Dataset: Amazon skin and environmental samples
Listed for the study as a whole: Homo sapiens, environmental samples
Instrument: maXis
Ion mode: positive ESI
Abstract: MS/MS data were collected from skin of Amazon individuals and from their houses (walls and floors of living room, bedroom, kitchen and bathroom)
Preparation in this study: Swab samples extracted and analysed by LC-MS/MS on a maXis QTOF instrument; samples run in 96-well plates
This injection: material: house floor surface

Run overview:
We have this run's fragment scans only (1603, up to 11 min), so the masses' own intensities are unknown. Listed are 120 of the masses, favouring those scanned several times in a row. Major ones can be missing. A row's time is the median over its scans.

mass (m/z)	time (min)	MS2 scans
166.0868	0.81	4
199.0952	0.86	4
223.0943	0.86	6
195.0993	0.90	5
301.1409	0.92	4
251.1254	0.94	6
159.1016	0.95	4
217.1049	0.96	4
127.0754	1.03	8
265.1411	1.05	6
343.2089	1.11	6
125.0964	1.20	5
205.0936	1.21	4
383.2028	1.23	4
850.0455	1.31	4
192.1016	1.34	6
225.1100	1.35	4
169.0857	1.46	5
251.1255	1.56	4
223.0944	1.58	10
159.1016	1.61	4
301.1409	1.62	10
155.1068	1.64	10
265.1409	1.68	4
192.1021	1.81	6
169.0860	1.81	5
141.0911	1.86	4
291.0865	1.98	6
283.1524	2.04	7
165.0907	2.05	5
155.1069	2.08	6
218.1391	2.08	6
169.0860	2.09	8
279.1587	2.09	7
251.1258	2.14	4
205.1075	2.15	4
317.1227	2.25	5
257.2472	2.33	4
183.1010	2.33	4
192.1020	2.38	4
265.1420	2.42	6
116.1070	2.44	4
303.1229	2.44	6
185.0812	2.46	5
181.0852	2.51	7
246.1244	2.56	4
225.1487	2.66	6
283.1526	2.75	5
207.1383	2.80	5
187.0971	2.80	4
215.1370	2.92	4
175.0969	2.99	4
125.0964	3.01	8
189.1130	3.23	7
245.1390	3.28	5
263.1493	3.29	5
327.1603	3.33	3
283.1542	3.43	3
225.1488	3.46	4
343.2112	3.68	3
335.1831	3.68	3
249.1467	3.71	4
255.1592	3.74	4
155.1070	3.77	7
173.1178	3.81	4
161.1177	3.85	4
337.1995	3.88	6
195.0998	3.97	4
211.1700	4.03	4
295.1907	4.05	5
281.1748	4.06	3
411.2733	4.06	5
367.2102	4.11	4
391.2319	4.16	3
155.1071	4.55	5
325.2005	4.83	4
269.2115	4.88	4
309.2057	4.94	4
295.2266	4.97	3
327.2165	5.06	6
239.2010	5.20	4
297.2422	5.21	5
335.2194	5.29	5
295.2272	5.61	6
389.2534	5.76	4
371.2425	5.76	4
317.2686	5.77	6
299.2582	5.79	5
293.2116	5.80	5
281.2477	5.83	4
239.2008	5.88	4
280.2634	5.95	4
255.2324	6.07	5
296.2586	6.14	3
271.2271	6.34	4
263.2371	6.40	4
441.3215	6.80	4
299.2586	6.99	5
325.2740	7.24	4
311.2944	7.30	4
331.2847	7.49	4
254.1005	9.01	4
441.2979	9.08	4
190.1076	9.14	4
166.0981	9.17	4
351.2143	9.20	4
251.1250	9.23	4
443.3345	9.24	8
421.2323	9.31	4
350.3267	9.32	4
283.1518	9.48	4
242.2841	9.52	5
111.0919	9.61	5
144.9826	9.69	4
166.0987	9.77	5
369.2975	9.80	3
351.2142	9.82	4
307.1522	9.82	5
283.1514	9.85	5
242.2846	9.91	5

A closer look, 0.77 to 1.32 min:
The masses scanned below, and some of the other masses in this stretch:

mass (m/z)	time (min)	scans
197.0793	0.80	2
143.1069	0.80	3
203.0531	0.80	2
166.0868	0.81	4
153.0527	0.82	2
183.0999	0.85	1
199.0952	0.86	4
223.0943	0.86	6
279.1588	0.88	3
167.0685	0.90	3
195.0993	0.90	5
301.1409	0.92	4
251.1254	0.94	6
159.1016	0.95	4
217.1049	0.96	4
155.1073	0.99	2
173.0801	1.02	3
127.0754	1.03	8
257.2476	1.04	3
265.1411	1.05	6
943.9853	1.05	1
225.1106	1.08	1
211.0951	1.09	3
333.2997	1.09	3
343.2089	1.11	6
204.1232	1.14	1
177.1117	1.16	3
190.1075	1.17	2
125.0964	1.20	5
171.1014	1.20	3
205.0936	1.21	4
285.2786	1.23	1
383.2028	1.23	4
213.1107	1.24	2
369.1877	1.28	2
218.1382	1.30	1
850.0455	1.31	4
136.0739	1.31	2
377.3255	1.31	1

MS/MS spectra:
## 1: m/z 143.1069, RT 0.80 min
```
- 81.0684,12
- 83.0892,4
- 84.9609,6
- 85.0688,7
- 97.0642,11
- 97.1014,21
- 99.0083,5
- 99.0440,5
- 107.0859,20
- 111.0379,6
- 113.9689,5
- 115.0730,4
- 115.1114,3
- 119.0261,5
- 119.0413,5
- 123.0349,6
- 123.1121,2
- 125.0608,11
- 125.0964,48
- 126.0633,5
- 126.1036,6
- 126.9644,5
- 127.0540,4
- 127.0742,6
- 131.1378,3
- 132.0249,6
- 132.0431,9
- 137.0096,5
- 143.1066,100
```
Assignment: The ion is C8H15O2+. Confidence 1.00.
Peaks: m/z 97.0642 C6H9O+; m/z 97.1014 C7H13+; m/z 99.0440 C5H7O2+; m/z 107.0859 C8H11+; m/z 115.1114 C7H15O+; m/z 125.0964 C8H13O+; m/z 143.1066 C8H15O2+ (precursor)
Possible structures for C8H14O2 [M+H]+ (probability): 4,6-dimethyloxepan-2-one, CC1COC(=O)CC(C)C1, p=13%; CCCC1CCCC(=O)O1, p=8%; 5,7-dimethyloxepan-2-one, CC1CCC(=O)OC(C)C1, p=5%; gamma-Octanolactone, CCCCC1CCC(=O)O1, p=5%; 4-butyloxolan-2-one, CCCCC1COC(=O)C1, p=4%; not listed, p=65%

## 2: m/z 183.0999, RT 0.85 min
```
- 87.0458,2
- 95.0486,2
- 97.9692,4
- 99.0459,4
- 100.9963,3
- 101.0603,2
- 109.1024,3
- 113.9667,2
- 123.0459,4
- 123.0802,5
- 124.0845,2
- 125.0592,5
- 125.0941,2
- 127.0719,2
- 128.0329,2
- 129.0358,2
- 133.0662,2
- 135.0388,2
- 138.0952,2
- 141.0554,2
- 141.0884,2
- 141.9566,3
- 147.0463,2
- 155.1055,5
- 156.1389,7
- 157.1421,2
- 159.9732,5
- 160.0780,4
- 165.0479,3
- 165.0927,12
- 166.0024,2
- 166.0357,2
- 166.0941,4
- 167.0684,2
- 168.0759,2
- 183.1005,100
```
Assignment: Neutral losses: CO to 155.1055, C2H2O to 141.0884. Fragments with one fitting formula: 101.0603 C5H9O2+.

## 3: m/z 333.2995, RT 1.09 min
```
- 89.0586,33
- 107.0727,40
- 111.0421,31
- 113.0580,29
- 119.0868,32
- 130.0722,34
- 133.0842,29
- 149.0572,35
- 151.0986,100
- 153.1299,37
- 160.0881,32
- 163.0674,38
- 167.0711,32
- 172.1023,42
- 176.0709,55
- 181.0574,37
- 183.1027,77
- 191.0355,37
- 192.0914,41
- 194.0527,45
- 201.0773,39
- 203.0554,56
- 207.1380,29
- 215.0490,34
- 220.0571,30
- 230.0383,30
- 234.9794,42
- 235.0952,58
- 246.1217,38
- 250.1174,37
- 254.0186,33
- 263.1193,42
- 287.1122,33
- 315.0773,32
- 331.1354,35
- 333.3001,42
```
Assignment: Best ion formula, uncertain: C19H41O4+. The call may need more than this one scan. Some main peaks are unassigned, so the spectrum may be mixed.

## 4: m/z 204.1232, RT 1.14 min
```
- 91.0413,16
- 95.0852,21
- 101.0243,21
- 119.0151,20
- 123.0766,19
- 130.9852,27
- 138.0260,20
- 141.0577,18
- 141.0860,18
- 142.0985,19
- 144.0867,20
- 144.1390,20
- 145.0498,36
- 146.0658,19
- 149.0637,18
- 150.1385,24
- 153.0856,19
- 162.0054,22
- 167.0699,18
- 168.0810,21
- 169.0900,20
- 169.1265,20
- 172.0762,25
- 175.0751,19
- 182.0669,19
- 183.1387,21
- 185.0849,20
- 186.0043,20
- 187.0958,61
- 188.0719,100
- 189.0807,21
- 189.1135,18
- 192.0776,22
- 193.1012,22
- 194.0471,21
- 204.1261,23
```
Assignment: Best ion formula, uncertain: C9H18NO4+. Some main peaks are unassigned, so the spectrum may be mixed.

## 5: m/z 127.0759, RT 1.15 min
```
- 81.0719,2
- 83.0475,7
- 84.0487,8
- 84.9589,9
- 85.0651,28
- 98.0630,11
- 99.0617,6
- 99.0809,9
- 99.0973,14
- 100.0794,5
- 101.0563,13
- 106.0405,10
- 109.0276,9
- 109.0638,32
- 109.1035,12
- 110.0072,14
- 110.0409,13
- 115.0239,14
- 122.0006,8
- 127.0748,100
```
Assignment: Best ion formula, uncertain: C7H11O2+.

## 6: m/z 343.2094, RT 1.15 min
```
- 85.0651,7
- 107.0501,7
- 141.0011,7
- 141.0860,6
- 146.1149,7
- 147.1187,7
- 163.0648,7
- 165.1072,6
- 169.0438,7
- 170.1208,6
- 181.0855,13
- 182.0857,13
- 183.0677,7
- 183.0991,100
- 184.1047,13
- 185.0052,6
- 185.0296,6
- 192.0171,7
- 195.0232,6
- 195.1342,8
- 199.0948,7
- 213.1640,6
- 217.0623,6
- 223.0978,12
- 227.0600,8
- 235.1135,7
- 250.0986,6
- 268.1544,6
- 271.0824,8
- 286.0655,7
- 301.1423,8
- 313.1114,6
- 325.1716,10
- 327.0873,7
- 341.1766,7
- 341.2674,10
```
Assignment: Best ion formula, uncertain: C16H32NaO6+. Confidence 0.54.
Peaks: m/z 85.0651 C5H9O+; m/z 107.0501 C7H7O+; m/z 181.0855 C10H13O3+; m/z 183.0991 C8H16NaO3+; m/z 199.0948 C8H16NaO4+

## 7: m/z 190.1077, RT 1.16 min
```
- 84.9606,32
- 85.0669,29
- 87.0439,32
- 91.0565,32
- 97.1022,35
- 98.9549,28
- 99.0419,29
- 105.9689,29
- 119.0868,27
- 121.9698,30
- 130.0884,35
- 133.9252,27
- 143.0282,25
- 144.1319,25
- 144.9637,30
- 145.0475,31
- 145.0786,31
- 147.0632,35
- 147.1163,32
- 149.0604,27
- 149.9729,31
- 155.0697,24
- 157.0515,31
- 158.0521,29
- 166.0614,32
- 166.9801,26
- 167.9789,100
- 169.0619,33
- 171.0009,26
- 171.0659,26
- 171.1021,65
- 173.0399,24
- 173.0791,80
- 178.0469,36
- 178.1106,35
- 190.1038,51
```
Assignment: Neutral losses: H2O + NH3 to 155.0697. Fragments with one fitting formula: 87.0439 C4H7O2+.

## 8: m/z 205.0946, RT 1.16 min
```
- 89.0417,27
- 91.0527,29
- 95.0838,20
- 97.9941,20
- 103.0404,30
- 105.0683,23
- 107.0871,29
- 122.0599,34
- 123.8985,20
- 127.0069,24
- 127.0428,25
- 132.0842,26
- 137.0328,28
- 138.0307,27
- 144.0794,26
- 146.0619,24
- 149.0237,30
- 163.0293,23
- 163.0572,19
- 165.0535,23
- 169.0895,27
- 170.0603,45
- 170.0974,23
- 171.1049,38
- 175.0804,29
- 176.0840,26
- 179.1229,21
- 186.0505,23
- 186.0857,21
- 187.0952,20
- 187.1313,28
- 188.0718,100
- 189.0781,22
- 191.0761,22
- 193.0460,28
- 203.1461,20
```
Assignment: Neutral losses: C5H8 to 137.0328.

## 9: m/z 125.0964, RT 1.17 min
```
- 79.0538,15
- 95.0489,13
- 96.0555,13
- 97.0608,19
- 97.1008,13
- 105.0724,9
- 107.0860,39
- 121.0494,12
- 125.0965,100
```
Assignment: C8H13O+; most likely C8H12O as [M+H]+. No structure assigned. Confidence 0.89.
Peaks: m/z 79.0538 C6H7+; m/z 95.0489 C6H7O+; m/z 97.1008 C7H13+; m/z 107.0860 C8H11+; m/z 125.0965 C8H13O+ (precursor)
Possible structures for C8H12O [M+H]+ (probability): 3-ethyl-6-methylidene-2,3-dihydropyran, C=C1C=CC(CC)CO1, p=10%; 2,4-Dimethyl-2E,4E-hexadienal, CC=C(C)C=C(C)C=O, p=6%; 4-ethyl-4-methylcyclopent-2-en-1-one, CCC1(C)C=CC(=O)C1, p=6%; not listed, p=78%

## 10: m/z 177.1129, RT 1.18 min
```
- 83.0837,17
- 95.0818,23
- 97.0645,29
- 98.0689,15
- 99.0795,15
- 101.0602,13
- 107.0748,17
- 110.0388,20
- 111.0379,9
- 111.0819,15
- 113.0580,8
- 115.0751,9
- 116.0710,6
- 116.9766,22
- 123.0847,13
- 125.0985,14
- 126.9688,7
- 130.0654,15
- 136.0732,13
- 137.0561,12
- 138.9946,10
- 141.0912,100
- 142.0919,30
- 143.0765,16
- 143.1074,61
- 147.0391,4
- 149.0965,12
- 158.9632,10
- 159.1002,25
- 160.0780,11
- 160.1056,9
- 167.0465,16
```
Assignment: C8H17O4+; most likely C8H16O4 as [M+H]+. No structure assigned.

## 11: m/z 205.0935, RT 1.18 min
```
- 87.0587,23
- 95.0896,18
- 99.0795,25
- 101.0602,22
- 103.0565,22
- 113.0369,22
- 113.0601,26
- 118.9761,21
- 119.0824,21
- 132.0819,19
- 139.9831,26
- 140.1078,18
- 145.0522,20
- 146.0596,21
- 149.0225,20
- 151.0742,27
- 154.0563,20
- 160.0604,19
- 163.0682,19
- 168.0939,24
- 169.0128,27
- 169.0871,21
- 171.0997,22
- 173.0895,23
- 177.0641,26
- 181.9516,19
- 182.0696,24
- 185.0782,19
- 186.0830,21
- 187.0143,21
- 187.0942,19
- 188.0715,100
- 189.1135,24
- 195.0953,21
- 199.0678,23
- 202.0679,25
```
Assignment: Fragments with one fitting formula: 140.1078 C8H14NO+, 113.0601 C6H9O2+, 101.0602 C5H9O2+.

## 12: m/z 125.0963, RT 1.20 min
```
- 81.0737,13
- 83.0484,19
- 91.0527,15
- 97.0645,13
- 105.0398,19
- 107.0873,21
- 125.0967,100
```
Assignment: The ion is C8H13O+. This scan alone may not settle the call.

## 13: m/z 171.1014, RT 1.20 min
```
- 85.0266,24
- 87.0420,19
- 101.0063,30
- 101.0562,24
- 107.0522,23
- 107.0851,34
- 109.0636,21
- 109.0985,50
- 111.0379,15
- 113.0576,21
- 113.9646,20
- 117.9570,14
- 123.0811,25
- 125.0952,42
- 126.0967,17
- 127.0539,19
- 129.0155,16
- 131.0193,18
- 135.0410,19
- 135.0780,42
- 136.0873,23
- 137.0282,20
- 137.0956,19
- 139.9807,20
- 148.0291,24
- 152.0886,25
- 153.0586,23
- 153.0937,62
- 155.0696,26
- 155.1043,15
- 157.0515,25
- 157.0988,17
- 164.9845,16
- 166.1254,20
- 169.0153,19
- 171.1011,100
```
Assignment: C9H15O3+; most likely C9H14O3 as [M+H]+. No structure assigned. Some main peaks are unassigned, so the spectrum may be mixed.

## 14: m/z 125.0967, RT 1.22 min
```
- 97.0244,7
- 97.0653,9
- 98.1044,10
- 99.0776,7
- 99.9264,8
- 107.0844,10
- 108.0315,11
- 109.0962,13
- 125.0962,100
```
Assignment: Best ion formula, uncertain: C8H13O+.

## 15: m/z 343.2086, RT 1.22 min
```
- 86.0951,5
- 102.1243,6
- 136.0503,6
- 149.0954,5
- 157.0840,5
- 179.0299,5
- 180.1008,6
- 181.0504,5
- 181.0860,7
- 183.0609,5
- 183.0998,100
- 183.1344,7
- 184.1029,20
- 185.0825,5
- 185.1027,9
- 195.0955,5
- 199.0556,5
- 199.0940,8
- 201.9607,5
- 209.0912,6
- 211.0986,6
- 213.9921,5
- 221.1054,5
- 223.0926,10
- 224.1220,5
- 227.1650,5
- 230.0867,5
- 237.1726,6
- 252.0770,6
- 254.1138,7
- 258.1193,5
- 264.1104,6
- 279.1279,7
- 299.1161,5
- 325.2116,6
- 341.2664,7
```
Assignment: Best ion formula, uncertain: C16H32NaO6+. This scan alone may not settle the call. Confidence 0.68.
Peaks: m/z 149.0954 C10H13O+; m/z 157.0840 C6H14NaO3+; m/z 181.0860 C10H13O3+; m/z 183.0998 C8H16NaO3+; m/z 183.1344 C9H20NaO2+; m/z 199.0940 C8H16NaO4+; m/z 227.1650 C13H23O3+

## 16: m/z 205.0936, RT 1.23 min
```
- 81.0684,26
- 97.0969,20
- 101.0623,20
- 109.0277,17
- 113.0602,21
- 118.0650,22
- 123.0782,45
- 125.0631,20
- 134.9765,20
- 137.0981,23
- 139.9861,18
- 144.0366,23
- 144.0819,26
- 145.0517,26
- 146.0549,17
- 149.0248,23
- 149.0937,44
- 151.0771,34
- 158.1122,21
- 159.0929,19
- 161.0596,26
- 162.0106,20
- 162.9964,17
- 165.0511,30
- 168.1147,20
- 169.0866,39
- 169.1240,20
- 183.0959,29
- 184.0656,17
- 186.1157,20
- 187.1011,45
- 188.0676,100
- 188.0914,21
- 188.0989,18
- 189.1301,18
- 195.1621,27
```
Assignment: Neutral losses: NH3 to 188.0676. Fragments with one fitting formula: 113.0602 C6H9O2+.

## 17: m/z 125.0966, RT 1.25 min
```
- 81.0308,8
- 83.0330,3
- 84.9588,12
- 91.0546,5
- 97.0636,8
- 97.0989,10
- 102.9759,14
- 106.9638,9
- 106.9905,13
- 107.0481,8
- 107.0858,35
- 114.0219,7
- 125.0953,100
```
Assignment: C8H13O+; most likely C8H12O as [M+H]+. No structure assigned.

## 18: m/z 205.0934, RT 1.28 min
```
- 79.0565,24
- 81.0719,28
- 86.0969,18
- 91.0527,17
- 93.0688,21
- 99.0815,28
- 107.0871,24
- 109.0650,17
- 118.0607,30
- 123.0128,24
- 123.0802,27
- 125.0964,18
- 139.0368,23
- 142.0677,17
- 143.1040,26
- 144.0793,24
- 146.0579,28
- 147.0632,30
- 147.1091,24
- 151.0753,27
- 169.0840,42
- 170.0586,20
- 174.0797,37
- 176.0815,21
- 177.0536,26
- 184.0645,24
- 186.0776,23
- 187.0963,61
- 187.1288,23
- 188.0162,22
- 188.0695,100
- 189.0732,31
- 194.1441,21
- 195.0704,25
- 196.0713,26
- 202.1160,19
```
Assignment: Fragments with one fitting formula: 86.0969 C5H12N+. Commonly read as 86.0969 (leucine or isoleucine immonium), though other structures fit.

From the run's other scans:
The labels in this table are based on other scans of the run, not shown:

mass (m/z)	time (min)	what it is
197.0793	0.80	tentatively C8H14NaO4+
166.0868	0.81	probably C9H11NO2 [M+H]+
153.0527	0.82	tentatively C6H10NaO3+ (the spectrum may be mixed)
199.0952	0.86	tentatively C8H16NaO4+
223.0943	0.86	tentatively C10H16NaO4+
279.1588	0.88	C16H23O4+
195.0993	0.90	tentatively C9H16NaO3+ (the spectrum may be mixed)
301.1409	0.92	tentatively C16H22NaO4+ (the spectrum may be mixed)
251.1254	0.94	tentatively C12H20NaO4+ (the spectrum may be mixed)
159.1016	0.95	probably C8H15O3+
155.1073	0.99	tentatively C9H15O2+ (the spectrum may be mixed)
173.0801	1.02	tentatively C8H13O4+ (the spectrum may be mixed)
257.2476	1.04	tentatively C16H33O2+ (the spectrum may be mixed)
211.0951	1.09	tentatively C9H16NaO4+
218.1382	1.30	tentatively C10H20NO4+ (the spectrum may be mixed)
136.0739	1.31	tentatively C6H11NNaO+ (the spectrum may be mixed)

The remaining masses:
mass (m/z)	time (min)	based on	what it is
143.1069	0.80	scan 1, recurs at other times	C8H15O2+ (perhaps background, or a peak's tail)
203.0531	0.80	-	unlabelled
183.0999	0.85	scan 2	unlabelled
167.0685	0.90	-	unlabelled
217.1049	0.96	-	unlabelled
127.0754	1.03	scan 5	tentatively C7H11O2+
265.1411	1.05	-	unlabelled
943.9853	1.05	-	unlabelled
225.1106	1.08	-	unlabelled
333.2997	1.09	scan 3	tentatively C19H41O4+ (the spectrum may be mixed)
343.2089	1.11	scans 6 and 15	tentatively C16H32NaO6+
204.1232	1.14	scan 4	tentatively C9H18NO4+ (the spectrum may be mixed)
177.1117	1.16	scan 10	probably C8H16O4 [M+H]+
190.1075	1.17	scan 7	unlabelled
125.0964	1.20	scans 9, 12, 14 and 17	probably C8H12O [M+H]+
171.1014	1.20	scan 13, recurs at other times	probably C9H14O3 [M+H]+ (the spectrum may be mixed) (perhaps background, or a peak's tail)
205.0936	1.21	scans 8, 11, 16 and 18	unlabelled
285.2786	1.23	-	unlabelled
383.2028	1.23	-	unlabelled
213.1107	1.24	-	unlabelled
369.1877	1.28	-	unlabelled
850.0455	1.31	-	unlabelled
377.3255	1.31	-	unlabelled